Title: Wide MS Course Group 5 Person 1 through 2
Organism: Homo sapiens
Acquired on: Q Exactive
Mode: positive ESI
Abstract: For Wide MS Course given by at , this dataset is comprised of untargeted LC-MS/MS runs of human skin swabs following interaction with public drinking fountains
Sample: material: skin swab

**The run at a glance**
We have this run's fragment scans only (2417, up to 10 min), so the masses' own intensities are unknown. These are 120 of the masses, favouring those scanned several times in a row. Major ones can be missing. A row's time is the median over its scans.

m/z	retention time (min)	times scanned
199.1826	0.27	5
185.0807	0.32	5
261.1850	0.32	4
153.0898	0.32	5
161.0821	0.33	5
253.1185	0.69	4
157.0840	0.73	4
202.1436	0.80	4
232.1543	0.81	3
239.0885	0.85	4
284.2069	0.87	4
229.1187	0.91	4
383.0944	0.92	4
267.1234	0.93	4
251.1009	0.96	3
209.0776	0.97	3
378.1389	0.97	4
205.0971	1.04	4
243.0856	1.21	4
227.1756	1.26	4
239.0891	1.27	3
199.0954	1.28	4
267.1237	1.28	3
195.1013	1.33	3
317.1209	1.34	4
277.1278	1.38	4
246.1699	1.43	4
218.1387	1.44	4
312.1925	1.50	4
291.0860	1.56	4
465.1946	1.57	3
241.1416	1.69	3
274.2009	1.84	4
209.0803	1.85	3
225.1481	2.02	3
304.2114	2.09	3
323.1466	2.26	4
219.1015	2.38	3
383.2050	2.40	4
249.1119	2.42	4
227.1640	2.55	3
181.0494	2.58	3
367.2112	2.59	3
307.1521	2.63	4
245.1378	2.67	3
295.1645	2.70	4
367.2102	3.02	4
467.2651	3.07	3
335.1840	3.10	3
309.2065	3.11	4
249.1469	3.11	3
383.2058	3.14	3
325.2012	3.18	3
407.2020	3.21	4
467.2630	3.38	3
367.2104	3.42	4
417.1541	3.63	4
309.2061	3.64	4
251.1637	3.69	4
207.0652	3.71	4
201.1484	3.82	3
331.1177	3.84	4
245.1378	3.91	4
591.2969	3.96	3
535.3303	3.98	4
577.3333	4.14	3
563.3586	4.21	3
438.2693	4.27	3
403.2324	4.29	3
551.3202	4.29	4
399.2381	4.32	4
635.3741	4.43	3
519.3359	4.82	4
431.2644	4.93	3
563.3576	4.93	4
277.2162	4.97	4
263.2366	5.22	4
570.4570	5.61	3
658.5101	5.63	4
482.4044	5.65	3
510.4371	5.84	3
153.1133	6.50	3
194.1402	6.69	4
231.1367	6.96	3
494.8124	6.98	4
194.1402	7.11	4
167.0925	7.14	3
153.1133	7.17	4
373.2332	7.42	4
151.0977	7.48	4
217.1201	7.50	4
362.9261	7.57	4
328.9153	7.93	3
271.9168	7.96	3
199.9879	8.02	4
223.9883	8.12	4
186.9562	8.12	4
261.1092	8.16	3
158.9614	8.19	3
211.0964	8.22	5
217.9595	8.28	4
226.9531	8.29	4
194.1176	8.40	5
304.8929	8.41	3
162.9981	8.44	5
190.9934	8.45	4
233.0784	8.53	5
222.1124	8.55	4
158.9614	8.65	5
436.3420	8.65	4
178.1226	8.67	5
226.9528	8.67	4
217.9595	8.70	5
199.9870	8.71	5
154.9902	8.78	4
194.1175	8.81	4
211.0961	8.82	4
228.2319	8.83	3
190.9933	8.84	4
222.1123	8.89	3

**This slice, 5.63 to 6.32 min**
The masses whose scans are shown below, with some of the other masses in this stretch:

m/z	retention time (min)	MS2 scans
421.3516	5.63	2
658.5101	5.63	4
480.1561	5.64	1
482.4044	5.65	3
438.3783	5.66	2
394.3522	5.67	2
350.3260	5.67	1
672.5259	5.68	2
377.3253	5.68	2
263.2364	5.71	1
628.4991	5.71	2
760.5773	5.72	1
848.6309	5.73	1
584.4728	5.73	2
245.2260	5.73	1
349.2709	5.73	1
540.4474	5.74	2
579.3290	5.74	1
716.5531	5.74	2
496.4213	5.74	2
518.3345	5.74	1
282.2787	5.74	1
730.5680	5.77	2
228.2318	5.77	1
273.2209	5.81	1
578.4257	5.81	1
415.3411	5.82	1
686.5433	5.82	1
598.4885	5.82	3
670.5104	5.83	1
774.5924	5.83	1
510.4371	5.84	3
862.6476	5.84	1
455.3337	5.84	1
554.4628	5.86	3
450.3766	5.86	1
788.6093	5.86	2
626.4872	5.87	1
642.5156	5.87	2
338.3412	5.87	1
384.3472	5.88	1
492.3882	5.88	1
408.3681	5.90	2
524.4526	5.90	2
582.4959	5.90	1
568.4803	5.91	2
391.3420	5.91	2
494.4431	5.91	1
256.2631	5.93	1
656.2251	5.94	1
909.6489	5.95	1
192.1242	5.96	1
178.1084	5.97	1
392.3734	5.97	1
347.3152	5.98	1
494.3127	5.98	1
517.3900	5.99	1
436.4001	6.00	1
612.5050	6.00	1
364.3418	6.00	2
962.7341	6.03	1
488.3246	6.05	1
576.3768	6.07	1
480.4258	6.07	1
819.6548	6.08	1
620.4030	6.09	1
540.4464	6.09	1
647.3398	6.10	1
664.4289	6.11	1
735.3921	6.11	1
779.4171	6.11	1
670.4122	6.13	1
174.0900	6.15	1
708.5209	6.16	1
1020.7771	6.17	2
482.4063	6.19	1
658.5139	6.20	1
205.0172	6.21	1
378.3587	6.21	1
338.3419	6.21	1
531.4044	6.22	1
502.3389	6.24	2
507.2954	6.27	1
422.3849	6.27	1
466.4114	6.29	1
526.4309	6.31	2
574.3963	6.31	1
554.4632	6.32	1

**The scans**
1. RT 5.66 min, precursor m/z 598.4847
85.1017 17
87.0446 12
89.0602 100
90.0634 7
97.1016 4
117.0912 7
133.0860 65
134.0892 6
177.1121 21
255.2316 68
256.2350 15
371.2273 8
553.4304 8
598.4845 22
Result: C31H68NO9+; most likely C31H64O9 as [M+NH4]+. No structure assigned. A better scan would help confirm this. (p = 0.76).
Assigned peaks: 85.1017 C6H13+; 87.0446 C4H7O2+; 97.1016 C7H13+; 117.0912 C6H13O2+; 255.2316 C16H31O2+; 371.2273 C16H35O9+; 553.4304 C29H61O9+ loss of C2H7N; 598.4845 C31H68NO9+ precursor
Chance of each structure for C31H64O9 [M+NH4]+: 47% CCCCCCCCCCCCCCCOCCOCCOCCOCCOCCOCCOCCOCCO; 53% not listed

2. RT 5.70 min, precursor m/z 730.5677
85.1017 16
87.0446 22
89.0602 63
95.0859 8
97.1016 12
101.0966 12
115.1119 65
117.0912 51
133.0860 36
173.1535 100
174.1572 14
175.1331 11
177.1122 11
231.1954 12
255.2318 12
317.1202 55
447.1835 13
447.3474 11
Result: Tentatively CCCCCCCCCCCCCCCOCCOCCOCCOCCOCCOCCOCCOCCOCCOCCOCCO or a related isomer (C37H76O12, [M+NH4]+). (p = 0.51). Likely class: Organooxygen compounds. A better scan would help confirm this.
Assigned peaks: 85.1017 C6H13+; 87.0446 C4H7O2+; 89.0602 C4H9O2+; 95.0859 C7H11+; 97.1016 C7H13+; 101.0966 C6H13O+; 115.1119 C7H15O+; 117.0912 C6H13O2+; 133.0860 C6H13O3+; 173.1535 C10H21O2+; 175.1331 C9H19O3+; 177.1122 C8H17O4+; 231.1954 C13H27O3+; 255.2318 C16H31O2+
Chance of each structure for C37H76O12 [M+NH4]+: 33% CCCCCCCCCCCCCCCOCCOCCOCCOCCOCCOCCOCCOCCOCCOCCOCCO; 67% not listed

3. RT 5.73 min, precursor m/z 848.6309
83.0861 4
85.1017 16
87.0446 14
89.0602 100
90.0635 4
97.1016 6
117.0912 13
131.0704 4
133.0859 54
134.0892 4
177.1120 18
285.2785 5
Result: C42H90NO15+; most likely C42H86O15 as [M+NH4]+. No structure assigned. (p = 0.78). Likely class: Organooxygen compounds.
Assigned peaks: 83.0861 C6H11+; 85.1017 C6H13+; 87.0446 C4H7O2+; 89.0602 C4H9O2+; 97.1016 C7H13+; 117.0912 C6H13O2+; 131.0704 C6H11O3+; 133.0859 C6H13O3+; 177.1120 C8H17O4+; 285.2785 C18H37O2+
Chance of each structure for C42H86O15 [M+NH4]+: 47% CCCCCCCCCCCCCCOCCOCCOCCOCCOCCOCCOCCOCCOCCOCCOCCOCCOCCOCCO; 53% not listed

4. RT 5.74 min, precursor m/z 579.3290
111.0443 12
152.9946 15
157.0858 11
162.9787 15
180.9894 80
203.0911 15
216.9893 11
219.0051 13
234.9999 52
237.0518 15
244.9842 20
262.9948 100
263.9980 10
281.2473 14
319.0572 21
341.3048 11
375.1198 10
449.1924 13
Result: C28H52O10P+; most likely C28H51O10P as [M+H]+. No structure assigned. (p = 0.82).
Assigned peaks: 111.0443 C6H7O2+; 152.9946 C3H6O5P+; 157.0858 C8H13O3+; 162.9787 C4H4O5P+; 180.9894 C4H6O6P+; 203.0911 C9H15O5+; 216.9893 C7H6O6P+; 219.0051 C7H8O6P+; 234.9999 C7H8O7P+; 237.0518 C8H14O6P+; 244.9842 C8H6O7P+; 262.9948 C8H8O8P+; 281.2473 C18H33O2+; 341.3048 C21H41O3+; 449.1924 C20H34O9P+ loss of C8H18O
Chance of each structure for C28H51O10P [M+H]+: 18% CCCCOC(=O)CC(C(=O)OCCCC)P(=O)(OCCCC)C(CC(=O)OCCCC)C(=O)OCCCC (in silico); 82% not listed

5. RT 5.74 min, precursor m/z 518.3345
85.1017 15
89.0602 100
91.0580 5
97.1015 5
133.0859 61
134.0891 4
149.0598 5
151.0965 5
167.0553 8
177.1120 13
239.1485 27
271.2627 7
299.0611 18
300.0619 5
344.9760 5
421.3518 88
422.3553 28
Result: Tentatively CCCCCCCCCCCCCOCCOCCOCCOCCOCCOS(=O)(=O)O or a related isomer (C23H48O9S, [M+NH4]+). (p = 0.68). Likely class: Organic sulfuric acids and derivatives.
Assigned peaks: 85.1017 C6H13+; 89.0602 C4H9O2+; 91.0580 C4H11S+; 97.1015 C7H13+; 133.0859 C6H13O3+; 149.0598 C9H9O2+; 151.0965 C6H15O4+; 167.0553 C5H11O6+; 177.1120 C8H17O4+; 239.1485 C10H23O6+; 271.2627 C17H35O2+; 421.3518 C23H49O6+ loss of H3NO3S

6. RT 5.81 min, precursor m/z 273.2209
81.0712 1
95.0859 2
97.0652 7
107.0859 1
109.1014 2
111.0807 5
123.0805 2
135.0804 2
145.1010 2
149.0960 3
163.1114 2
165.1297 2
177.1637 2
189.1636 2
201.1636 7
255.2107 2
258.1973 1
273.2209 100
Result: C19H29O+; most likely C19H28O as [M+H]+. No structure assigned. (p = 0.91).
Assigned peaks: 95.0859 C7H11+ loss of C12H18O; 97.0652 C6H9O+ loss of C13H20; 107.0859 C8H11+ loss of C11H18O; 109.1014 C8H13+ loss of C11H16O; 111.0807 C7H11O+ loss of C12H18; 135.0804 C9H11O+ loss of C10H18; 145.1010 C11H13+ loss of C8H16O; 149.0960 C10H13O+ loss of C9H16; 163.1114 C11H15O+ loss of C8H14; 177.1637 C13H21+ loss of C6H8O; 189.1636 C14H21+ loss of C5H8O; 201.1636 C15H21+ loss of C4H8O; 255.2107 C19H27+ loss of H2O; 258.1973 C18H26O+•; 273.2209 C19H29O+ precursor

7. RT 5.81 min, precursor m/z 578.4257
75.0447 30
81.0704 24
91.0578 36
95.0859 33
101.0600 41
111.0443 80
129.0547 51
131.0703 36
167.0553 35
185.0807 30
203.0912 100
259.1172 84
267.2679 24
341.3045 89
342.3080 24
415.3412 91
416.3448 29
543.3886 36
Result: Precursor loses H2O + NH3 to 543.3886. Ranked ion formulas (unconfirmed): C30H60NO9+ 0.74. Under C30H60NO9+: assigned product ions: 543.3886 C30H55O8+, 415.3412 C24H47O5+, 341.3045 C21H41O3+, 267.2679 C18H35O+, 259.1172 C12H19O6+, 203.0912 C9H15O5+, 185.0807 C9H13O4+, 167.0553 C5H11O6+, 131.0703 C6H11O3+, 129.0547 C6H9O3+, 111.0443 C6H7O2+, 101.0600 C5H9O2+, 95.0859 C7H11+, 81.0704 C6H9+, 75.0447 C3H7O2+.

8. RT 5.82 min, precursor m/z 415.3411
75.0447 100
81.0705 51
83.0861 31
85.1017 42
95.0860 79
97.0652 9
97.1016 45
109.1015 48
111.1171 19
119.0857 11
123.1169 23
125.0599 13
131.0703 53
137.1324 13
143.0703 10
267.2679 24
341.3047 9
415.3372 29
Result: C24H47O5+; most likely C24H46O5 as [M+H]+. No structure assigned. (p = 0.80).
Assigned peaks: 75.0447 C3H7O2+; 81.0705 C6H9+; 83.0861 C6H11+; 85.1017 C6H13+; 95.0860 C7H11+; 97.0652 C6H9O+; 97.1016 C7H13+; 109.1015 C8H13+; 111.1171 C8H15+; 119.0857 C9H11+; 123.1169 C9H15+; 125.0599 C7H9O2+; 131.0703 C6H11O3+; 137.1324 C10H17+; 143.0703 C7H11O3+; 267.2679 C18H35O+ loss of C6H12O4; 341.3047 C21H41O3+ loss of C3H6O2

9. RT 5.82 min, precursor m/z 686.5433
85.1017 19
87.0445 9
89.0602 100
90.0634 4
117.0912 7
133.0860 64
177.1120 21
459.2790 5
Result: Tentatively CCCCCCCCCCCCCCCOCCOCCOCCOCCOCCOCCOCCOCCOCCOCCO or a related isomer (C35H72O11, [M+NH4]+). (p = 0.52). Likely class: Organooxygen compounds.
Assigned peaks: 85.1017 C6H13+; 87.0445 C4H7O2+; 89.0602 C4H9O2+; 117.0912 C6H13O2+; 133.0860 C6H13O3+; 177.1120 C8H17O4+; 459.2790 C20H43O11+
Chance of each structure for C35H72O11 [M+NH4]+: 38% CCCCCCCCCCCCCCCOCCOCCOCCOCCOCCOCCOCCOCCOCCOCCO; 62% not listed

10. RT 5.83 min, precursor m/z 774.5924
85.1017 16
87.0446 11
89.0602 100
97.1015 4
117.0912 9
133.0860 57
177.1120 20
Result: C39H84NO13+; most likely C39H80O13 as [M+NH4]+. No structure assigned. (p = 0.99). Likely class: Organooxygen compounds.
Assigned peaks: 85.1017 C6H13+; 87.0446 C4H7O2+; 89.0602 C4H9O2+; 97.1015 C7H13+; 117.0912 C6H13O2+; 133.0860 C6H13O3+; 177.1120 C8H17O4+
Chance of each structure for C39H80O13 [M+NH4]+: 49% CCCCCCCCCCCCCCCOCCOCCOCCOCCOCCOCCOCCOCCOCCOCCOCCOCCO; 51% not listed

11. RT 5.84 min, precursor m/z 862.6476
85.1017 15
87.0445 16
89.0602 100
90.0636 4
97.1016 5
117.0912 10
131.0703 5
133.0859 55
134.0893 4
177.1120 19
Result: C43H92NO15+; most likely C43H88O15 as [M+NH4]+. No structure assigned. (p = 0.96). Likely class: Organooxygen compounds.
Assigned peaks: 85.1017 C6H13+; 87.0445 C4H7O2+; 89.0602 C4H9O2+; 97.1016 C7H13+; 117.0912 C6H13O2+; 131.0703 C6H11O3+; 133.0859 C6H13O3+; 177.1120 C8H17O4+

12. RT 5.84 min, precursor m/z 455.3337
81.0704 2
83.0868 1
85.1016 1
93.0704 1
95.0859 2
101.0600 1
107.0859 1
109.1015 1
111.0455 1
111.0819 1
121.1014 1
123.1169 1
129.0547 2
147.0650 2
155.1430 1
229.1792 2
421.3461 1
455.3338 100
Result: Precursor loses H2S to 421.3461. Fragments with one fitting formula: 123.1169 C9H15+, 121.1014 C9H13+, 109.1015 C8H13+, 107.0859 C8H11+, 101.0600 C5H9O2+, 95.0859 C7H11+, 93.0704 C7H9+, 85.1016 C6H13+, 81.0704 C6H9+.

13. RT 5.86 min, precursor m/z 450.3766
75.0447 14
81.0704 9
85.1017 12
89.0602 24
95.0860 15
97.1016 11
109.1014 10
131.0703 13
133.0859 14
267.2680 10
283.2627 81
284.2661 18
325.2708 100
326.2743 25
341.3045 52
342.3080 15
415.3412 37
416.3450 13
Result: Precursor loses H2O + NH3 to 415.3412. Fragments with one fitting formula: 109.1014 C8H13+, 97.1016 C7H13+, 95.0860 C7H11+, 89.0602 C4H9O2+, 85.1017 C6H13+, 81.0704 C6H9+, 75.0447 C3H7O2+.

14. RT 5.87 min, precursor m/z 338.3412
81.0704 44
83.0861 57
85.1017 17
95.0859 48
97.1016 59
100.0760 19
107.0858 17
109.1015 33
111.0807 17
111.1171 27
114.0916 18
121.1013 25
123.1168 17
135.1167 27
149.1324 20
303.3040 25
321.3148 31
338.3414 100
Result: Composition C22H44NO+; not identified further. (p = 1.00).
Assigned peaks: 81.0704 C6H9+; 83.0861 C6H11+; 85.1017 C6H13+; 95.0859 C7H11+; 97.1016 C7H13+; 100.0760 C5H10NO+; 107.0858 C8H11+; 109.1015 C8H13+; 111.0807 C7H11O+; 111.1171 C8H15+; 114.0916 C6H12NO+; 121.1013 C9H13+; 123.1168 C9H15+; 135.1167 C10H15+; 149.1324 C11H17+; 303.3040 C22H39+ loss of H2O + NH3; 321.3148 C22H41O+ loss of NH3; 338.3414 C22H44NO+ precursor

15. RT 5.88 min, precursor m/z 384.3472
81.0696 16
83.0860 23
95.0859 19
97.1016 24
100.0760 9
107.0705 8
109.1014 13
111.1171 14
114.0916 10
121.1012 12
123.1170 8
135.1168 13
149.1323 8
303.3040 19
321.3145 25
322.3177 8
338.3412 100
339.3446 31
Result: C23H46NO3+; most likely C23H45NO3 as [M+H]+. No structure assigned. (p = 0.95).
Assigned peaks: 81.0696 C6H9+; 83.0860 C6H11+; 95.0859 C7H11+; 97.1016 C7H13+; 100.0760 C5H10NO+; 107.0705 C4H11O3+; 109.1014 C8H13+; 111.1171 C8H15+; 114.0916 C6H12NO+; 121.1012 C9H13+; 123.1170 C9H15+; 135.1168 C10H15+; 149.1323 C11H17+; 303.3040 C22H39+; 321.3145 C22H41O+ loss of CH5NO2; 338.3412 C22H44NO+ loss of CH2O2
Chance of each structure for C23H45NO3 [M+H]+: 9% 23-amino-23-oxotricosanoic acid, NC(=O)CCCCCCCCCCCCCCCCCCCCCC(=O)O; 5% 2-amino-8-oxotricosanoic acid, CCCCCCCCCCCCCCCC(=O)CCCCCC(N)C(=O)O; 86% not listed

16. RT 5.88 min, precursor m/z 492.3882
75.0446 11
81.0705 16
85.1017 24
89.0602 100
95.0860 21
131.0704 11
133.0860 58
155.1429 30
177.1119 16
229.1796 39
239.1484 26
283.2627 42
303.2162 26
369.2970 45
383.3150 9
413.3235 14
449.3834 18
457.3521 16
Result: C26H54NO7+; most likely C26H50O7 as [M+NH4]+. No structure assigned. (p = 0.98). Likely class: Glycerolipids.
Assigned peaks: 75.0446 C3H7O2+; 81.0705 C6H9+; 85.1017 C6H13+; 95.0860 C7H11+; 131.0704 C6H11O3+; 155.1429 C10H19O+; 229.1796 C13H25O3+; 239.1484 C10H23O6+; 283.2627 C18H35O2+; 303.2162 C16H31O5+ loss of C10H23NO2; 383.3150 C23H43O4+; 449.3834 C25H53O6+ loss of HNCO; 457.3521 C26H49O6+ loss of H2O + NH3

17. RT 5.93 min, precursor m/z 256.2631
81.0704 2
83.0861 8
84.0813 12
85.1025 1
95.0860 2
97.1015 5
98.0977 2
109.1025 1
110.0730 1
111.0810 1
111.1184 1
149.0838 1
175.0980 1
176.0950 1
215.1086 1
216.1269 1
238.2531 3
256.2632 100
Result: C16H34NO+; most likely C16H33NO as [M+H]+. No structure assigned. (p = 0.92).
Assigned peaks: 81.0704 C6H9+; 83.0861 C6H11+ loss of C10H23NO; 84.0813 C5H10N+ loss of C11H24O; 95.0860 C7H11+; 97.1015 C7H13+ loss of C9H21NO; 111.0810 C7H11O+; 238.2531 C16H32N+ loss of H2O; 256.2632 C16H34NO+ precursor

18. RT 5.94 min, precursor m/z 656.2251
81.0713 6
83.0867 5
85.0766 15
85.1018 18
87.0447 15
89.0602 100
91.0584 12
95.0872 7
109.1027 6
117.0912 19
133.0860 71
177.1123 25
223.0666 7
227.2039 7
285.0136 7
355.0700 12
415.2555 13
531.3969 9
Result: Fragments with one fitting formula: 117.0912 C6H13O2+, 89.0602 C4H9O2+, 87.0447 C4H7O2+, 85.1018 C6H13+, 85.0766 C4H9N2+.

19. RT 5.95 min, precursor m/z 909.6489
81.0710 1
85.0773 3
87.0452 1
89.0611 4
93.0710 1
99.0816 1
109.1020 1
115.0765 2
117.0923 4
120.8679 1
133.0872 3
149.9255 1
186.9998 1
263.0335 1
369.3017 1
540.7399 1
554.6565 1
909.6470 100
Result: Fragments with one fitting formula: 109.1020 C8H13+.

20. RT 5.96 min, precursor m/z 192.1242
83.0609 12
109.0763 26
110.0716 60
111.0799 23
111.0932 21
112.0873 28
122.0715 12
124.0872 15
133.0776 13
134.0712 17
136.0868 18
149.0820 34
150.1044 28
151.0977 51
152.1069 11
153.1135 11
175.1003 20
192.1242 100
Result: Composition C9H14N5+; not identified further. (p = 0.96).
Assigned peaks: 83.0609 C4H7N2+ loss of C5H7N3; 109.0763 C6H9N2+ loss of C3H5N3; 110.0716 C5H8N3+ loss of C4H6N2; 112.0873 C5H10N3+ loss of C4H4N2; 122.0715 C6H8N3+ loss of C3H6N2; 124.0872 C6H10N3+ loss of C3H4N2; 134.0712 C7H8N3+ loss of C2H6N2; 136.0868 C7H10N3+ loss of C2H4N2; 149.0820 C7H9N4+ loss of C2H5N; 151.0977 C7H11N4+ loss of C2H3N; 153.1135 C7H13N4+ loss of C2HN; 192.1242 C9H14N5+ precursor

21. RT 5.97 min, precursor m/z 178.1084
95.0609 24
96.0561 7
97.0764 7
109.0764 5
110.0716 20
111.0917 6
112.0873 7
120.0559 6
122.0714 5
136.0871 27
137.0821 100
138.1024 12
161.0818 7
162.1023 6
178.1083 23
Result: Composition C8H12N5+; not identified further. (p = 1.00).
Assigned peaks: 95.0609 C5H7N2+ loss of C3H5N3; 96.0561 C4H6N3+ loss of C4H6N2; 97.0764 C5H9N2+ loss of C3H3N3; 109.0764 C6H9N2+ loss of C2H3N3; 110.0716 C5H8N3+ loss of C3H4N2; 111.0917 C6H11N2+ loss of C2HN3; 112.0873 C5H10N3+ loss of C3H2N2; 120.0559 C6H6N3+ loss of C2H6N2; 122.0714 C6H8N3+ loss of C2H4N2; 136.0871 C7H10N3+ loss of CH2N2; 137.0821 C6H9N4+ loss of C2H3N; 138.1024 C7H12N3+ loss of CN2; 161.0818 C8H9N4+ loss of NH3; 178.1083 C8H12N5+ precursor

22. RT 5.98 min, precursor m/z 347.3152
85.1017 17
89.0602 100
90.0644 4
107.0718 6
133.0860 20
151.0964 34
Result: Likely 2-[2-(2-tetradecoxyethoxy)ethoxy]ethanol, CCCCCCCCCCCCCCOCCOCCOCCO or a close isomer (C20H42O4, [M+H]+). (p = 0.72).
Assigned peaks: 85.1017 C6H13+; 151.0964 C6H15O4+ loss of C14H28

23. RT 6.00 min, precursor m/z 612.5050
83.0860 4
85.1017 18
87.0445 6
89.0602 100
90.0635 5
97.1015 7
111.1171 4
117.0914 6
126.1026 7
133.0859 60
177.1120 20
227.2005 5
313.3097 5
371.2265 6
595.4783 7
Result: C32H70NO9+; most likely C32H66O9 as [M+NH4]+. No structure assigned. (p = 0.96). Likely class: Organooxygen compounds.
Assigned peaks: 83.0860 C6H11+; 85.1017 C6H13+; 87.0445 C4H7O2+; 97.1015 C7H13+; 111.1171 C8H15+; 117.0914 C6H13O2+; 227.2005 C14H27O2+; 313.3097 C20H41O2+; 371.2265 C16H35O9+; 595.4783 C32H67O9+ loss of NH3
Chance of each structure for C32H66O9 [M+NH4]+: 52% CCCCCCCCCCCCCCCCOCCOCCOCCOCCOCCOCCOCCOCCO; 48% not listed

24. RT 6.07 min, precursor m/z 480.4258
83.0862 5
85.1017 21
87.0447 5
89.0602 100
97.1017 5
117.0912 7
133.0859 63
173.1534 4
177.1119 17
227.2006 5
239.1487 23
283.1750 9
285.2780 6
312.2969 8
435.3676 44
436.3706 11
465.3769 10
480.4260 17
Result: C26H58NO6+; most likely C26H54O6 as [M+NH4]+. No structure assigned. (p = 0.95).
Assigned peaks: 83.0862 C6H11+; 85.1017 C6H13+; 87.0447 C4H7O2+; 97.1017 C7H13+; 117.0912 C6H13O2+; 173.1534 C10H21O2+; 227.2006 C14H27O2+; 239.1487 C10H23O6+; 435.3676 C24H51O6+ loss of C2H7N; 480.4260 C26H58NO6+ precursor
Chance of each structure for C26H54O6 [M+NH4]+: 51% 2-[2-[2-[2-(2-hexadecoxyethoxy)ethoxy]ethoxy]ethoxy]ethanol, CCCCCCCCCCCCCCCCOCCOCCOCCOCCOCCO; 49% not listed

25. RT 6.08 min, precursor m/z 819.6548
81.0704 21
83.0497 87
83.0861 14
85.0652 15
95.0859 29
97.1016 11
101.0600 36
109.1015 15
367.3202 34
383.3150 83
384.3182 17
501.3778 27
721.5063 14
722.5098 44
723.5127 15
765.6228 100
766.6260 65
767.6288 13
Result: Precursor loses 3 H2O to 765.6228. Fragments with one fitting formula: 109.1015 C8H13+, 101.0600 C5H9O2+, 97.1016 C7H13+, 95.0859 C7H11+, 85.0652 C5H9O+, 83.0861 C6H11+, 83.0497 C5H7O+, 81.0704 C6H9+.

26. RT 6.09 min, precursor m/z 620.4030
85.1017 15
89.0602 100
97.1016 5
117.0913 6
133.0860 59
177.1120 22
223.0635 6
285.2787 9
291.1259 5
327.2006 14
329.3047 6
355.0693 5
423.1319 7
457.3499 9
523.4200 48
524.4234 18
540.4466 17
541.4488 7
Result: Likely CCCCCCCCCCCCCCOCCOCCOCCOCCOCCOCCOCCOS(=O)(=O)O or a close isomer (C28H58O11S, [M+NH4]+). (p = 0.70). Likely class: Organic sulfuric acids and derivatives.
Assigned peaks: 85.1017 C6H13+; 89.0602 C4H9O2+; 97.1016 C7H13+; 117.0913 C6H13O2+; 133.0860 C6H13O3+; 177.1120 C8H17O4+; 223.0635 C8H15O5S+; 285.2787 C18H37O2+; 291.1259 C13H23O5S+; 329.3047 C20H41O3+; 523.4200 C28H59O8+ loss of H3NO3S

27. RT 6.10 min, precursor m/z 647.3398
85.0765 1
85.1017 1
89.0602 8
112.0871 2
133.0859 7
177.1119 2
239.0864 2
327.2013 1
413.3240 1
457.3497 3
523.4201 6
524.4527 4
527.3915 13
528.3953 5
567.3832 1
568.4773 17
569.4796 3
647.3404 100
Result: Appears at about the same time as scan 26, and the two masses fit one molecule, C28H58O11S, as [M+NH4]+ there and [M+2Na-H]+ here. Without that clue: Fragments with one fitting formula: 89.0602 C4H9O2+, 85.1017 C6H13+, 85.0765 C4H9N2+.

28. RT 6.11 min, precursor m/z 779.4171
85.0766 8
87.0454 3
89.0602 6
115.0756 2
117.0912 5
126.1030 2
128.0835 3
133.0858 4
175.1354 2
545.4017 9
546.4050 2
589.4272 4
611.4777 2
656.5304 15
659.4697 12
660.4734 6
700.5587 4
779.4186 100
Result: Fragments with one fitting formula: 115.0756 C6H11O2+, 89.0602 C4H9O2+, 85.0766 C4H9N2+.

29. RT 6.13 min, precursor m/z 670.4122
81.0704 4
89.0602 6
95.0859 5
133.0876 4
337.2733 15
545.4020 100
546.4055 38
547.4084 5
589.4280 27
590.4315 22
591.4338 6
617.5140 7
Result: Fragments with one fitting formula: 95.0859 C7H11+, 89.0602 C4H9O2+.

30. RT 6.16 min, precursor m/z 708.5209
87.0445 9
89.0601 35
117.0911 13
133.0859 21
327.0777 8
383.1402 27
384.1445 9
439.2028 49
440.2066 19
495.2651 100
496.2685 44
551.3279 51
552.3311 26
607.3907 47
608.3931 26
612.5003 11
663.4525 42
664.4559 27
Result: Fragments with one fitting formula: 89.0601 C4H9O2+, 87.0445 C4H7O2+.

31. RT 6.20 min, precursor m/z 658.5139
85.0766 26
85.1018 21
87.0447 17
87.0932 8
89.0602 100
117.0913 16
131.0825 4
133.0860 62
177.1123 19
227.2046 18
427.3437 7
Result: Fragments with one fitting formula: 117.0913 C6H13O2+, 89.0602 C4H9O2+, 87.0447 C4H7O2+, 85.1018 C6H13+, 85.0766 C4H9N2+.

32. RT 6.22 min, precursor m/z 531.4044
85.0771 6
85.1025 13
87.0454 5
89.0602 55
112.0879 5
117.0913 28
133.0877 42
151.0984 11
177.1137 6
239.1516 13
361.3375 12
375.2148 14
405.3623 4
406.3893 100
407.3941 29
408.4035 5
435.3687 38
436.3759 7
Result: Fragments with one fitting formula: 117.0913 C6H13O2+, 89.0602 C4H9O2+.

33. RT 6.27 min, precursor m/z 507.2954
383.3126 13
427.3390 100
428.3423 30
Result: Tentatively CCCCCCCCCCCCCCCOCCOCCOCCOCCOS(=O)(=O)O or a related isomer (C23H48O8S, [M+Na]+). (p = 0.69). Likely class: Organic sulfuric acids and derivatives.
Assigned peaks: 383.3126 C21H44NaO4+ loss of C2H4O4S; 427.3390 C23H48NaO5+ loss of SO3

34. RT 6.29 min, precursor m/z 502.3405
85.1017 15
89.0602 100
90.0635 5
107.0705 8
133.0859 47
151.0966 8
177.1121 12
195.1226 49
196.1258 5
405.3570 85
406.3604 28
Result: Elutes with scan 33, and the two masses fit one molecule, C23H48O8S, as [M+Na]+ there and [M+NH4]+ here. Tentatively CCCCCCCCCCCCCCCOCCOCCOCCOCCOS(=O)(=O)O or a related isomer (C23H48O8S, [M+NH4]+). (p = 0.65). Likely class: Organic sulfuric acids and derivatives.
Assigned peaks: 85.1017 C6H13+; 89.0602 C4H9O2+; 107.0705 C4H11O3+; 133.0859 C6H13O3+; 151.0966 C6H15O4+; 177.1121 C8H17O4+; 195.1226 C8H19O5+; 405.3570 C23H49O5+ loss of H3NO3S

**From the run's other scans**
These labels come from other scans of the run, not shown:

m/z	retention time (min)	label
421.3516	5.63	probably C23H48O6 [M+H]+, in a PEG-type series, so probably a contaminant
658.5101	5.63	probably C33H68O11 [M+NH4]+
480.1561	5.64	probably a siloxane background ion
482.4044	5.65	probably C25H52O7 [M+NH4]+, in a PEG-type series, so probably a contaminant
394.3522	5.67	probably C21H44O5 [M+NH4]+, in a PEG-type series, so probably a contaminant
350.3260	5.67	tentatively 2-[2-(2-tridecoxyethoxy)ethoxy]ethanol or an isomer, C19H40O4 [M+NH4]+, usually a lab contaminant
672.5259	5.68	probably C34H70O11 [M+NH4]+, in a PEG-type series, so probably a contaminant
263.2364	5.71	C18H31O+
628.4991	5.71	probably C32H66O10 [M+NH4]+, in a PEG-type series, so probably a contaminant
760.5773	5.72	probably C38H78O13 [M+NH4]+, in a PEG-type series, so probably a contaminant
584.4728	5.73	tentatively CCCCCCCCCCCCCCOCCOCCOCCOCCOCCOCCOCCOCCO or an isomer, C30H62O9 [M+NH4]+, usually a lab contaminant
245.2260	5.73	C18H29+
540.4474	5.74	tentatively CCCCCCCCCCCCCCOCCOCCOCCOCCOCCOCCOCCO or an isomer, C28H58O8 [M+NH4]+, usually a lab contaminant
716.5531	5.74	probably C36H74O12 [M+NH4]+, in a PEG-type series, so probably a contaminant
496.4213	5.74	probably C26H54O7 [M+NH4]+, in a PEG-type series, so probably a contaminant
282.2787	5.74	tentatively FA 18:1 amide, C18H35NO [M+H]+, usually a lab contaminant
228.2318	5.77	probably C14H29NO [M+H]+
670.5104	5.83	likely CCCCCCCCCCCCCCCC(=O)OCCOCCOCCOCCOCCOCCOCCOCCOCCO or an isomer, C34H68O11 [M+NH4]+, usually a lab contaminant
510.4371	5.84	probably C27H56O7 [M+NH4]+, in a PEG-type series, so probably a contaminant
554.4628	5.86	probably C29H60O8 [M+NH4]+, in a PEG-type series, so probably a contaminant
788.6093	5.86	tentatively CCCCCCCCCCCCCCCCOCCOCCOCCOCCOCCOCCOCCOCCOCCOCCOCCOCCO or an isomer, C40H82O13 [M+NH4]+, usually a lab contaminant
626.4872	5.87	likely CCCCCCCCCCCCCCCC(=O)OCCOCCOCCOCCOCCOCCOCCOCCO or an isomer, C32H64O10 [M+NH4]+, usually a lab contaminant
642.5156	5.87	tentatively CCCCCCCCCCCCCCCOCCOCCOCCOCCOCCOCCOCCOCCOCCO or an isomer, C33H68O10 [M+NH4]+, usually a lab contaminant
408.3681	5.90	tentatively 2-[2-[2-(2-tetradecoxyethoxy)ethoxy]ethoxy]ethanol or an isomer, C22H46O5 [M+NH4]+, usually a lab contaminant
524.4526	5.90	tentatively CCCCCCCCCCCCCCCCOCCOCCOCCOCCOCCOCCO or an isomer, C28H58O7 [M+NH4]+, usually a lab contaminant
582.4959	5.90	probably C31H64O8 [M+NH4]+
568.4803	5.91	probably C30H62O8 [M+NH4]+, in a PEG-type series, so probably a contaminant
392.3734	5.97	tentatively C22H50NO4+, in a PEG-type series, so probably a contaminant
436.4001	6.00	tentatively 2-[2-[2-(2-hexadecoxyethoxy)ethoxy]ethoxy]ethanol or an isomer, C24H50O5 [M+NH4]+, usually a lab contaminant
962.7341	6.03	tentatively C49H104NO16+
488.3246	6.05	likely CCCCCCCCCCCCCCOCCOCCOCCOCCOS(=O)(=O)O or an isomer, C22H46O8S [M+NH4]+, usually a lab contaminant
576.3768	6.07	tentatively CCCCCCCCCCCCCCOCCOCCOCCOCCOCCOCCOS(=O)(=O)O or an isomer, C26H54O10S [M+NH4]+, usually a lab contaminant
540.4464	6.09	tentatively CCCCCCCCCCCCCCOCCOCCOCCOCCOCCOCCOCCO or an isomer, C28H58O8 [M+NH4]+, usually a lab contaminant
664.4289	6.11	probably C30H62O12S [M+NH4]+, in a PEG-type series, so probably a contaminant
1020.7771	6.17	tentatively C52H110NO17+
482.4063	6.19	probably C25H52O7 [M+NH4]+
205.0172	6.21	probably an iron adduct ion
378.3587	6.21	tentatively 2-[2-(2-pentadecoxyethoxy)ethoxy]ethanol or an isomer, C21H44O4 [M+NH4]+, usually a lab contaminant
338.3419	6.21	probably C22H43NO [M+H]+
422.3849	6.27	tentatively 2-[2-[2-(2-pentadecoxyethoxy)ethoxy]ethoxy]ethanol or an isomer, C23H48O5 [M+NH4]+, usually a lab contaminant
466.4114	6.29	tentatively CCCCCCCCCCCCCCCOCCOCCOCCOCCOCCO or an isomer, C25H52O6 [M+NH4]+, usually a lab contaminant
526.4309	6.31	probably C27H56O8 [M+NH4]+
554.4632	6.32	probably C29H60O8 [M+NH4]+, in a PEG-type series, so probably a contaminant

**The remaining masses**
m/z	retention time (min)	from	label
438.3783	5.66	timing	probably [M+NH4]+ of the molecule that gives 421.3516 (C23H48O6), in a PEG-type series, so probably a contaminant
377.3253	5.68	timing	probably [M+H]+ of the molecule that gives 394.3522 (C21H44O5), in a PEG-type series, so probably a contaminant
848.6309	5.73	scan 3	probably C42H86O15 [M+NH4]+, in a PEG-type series, so probably a contaminant
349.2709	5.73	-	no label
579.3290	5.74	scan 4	probably C28H51O10P [M+H]+
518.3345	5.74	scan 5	tentatively CCCCCCCCCCCCCOCCOCCOCCOCCOCCOS(=O)(=O)O or an isomer, C23H48O9S [M+NH4]+, usually a lab contaminant
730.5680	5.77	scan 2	tentatively CCCCCCCCCCCCCCCOCCOCCOCCOCCOCCOCCOCCOCCOCCOCCOCCO or an isomer, C37H76O12 [M+NH4]+, usually a lab contaminant
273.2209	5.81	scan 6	probably C19H28O [M+H]+
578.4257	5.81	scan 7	no label
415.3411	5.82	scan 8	probably C24H46O5 [M+H]+
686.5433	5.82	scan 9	tentatively CCCCCCCCCCCCCCCOCCOCCOCCOCCOCCOCCOCCOCCOCCOCCO or an isomer, C35H72O11 [M+NH4]+, usually a lab contaminant
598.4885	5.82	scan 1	probably C31H64O9 [M+NH4]+, in a PEG-type series, so probably a contaminant
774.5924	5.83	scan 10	probably C39H80O13 [M+NH4]+, in a PEG-type series, so probably a contaminant
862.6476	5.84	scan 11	probably C43H88O15 [M+NH4]+, in a PEG-type series, so probably a contaminant
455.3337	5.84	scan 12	no label
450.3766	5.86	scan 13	no label
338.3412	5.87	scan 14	C22H44NO+
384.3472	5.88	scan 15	probably C23H45NO3 [M+H]+
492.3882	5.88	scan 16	probably C26H50O7 [M+NH4]+
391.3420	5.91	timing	probably [M+H]+ of the molecule that gives 408.3681 (C22H46O5), usually a lab contaminant
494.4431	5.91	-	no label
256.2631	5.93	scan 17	probably C16H33NO [M+H]+
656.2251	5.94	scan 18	no label
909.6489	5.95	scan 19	no label
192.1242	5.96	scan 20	C9H14N5+
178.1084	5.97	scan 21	C8H12N5+
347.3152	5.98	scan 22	likely 2-[2-(2-tetradecoxyethoxy)ethoxy]ethanol or an isomer, C20H42O4 [M+H]+, usually a lab contaminant
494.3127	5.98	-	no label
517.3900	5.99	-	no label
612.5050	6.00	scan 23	probably C32H66O9 [M+NH4]+, in a PEG-type series, so probably a contaminant
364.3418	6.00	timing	probably [M+NH4]+ of the molecule that gives 347.3152 (likely 2-[2-(2-tetradecoxyethoxy)ethoxy]ethanol or an isomer), usually a lab contaminant
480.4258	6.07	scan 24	probably C26H54O6 [M+NH4]+, in a PEG-type series, so probably a contaminant
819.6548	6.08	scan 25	no label
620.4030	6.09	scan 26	likely CCCCCCCCCCCCCCOCCOCCOCCOCCOCCOCCOCCOS(=O)(=O)O or an isomer, C28H58O11S [M+NH4]+, usually a lab contaminant
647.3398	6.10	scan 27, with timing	probably [M+2Na-H]+ of the molecule that gives 620.4030 (C28H58O11S), usually a lab contaminant
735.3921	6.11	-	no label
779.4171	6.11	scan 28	no label
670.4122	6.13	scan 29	no label
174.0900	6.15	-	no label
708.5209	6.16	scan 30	no label
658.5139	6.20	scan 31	no label
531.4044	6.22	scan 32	no label
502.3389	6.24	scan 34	tentatively CCCCCCCCCCCCCCCOCCOCCOCCOCCOS(=O)(=O)O or an isomer, C23H48O8S [M+NH4]+, usually a lab contaminant
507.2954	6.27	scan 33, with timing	probably [M+Na]+ of the molecule that gives 502.3389 (tentatively CCCCCCCCCCCCCCCOCCOCCOCCOCCOS(=O)(=O)O or an isomer), usually a lab contaminant
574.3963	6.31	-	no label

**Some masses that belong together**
- At 5.63 min, 2 masses probably come from one molecule, C23H48O6, in a PEG-type series, so probably a contaminant: 421.3516 [M+H]+ and 438.3783 [M+NH4]+.
- At 5.67 min, 2 masses probably come from one molecule, C21H44O5, in a PEG-type series, so probably a contaminant: 394.3522 [M+NH4]+ and 377.3253 [M+H]+.
- At 5.90 min, 2 masses probably come from one molecule, tentatively 2-[2-[2-(2-tetradecoxyethoxy)ethoxy]ethoxy]ethanol or an isomer (C22H46O5), usually a lab contaminant: 408.3681 [M+NH4]+ and 391.3420 [M+H]+.
- At 5.98 min, 2 masses probably come from one molecule, likely 2-[2-(2-tetradecoxyethoxy)ethoxy]ethanol or an isomer (C20H42O4), usually a lab contaminant: 347.3152 [M+H]+ and 364.3418 [M+NH4]+.
- At 6.09 min, 2 masses probably come from one molecule, likely CCCCCCCCCCCCCCOCCOCCOCCOCCOCCOCCOCCOS(=O)(=O)O or an isomer (C28H58O11S), usually a lab contaminant: 620.4030 [M+NH4]+ and 647.3398 [M+2Na-H]+.
- At 6.24 min, 2 masses probably come from one molecule, tentatively CCCCCCCCCCCCCCCOCCOCCOCCOCCOS(=O)(=O)O or an isomer (C23H48O8S), usually a lab contaminant: 502.3389 [M+NH4]+ and 507.2954 [M+Na]+.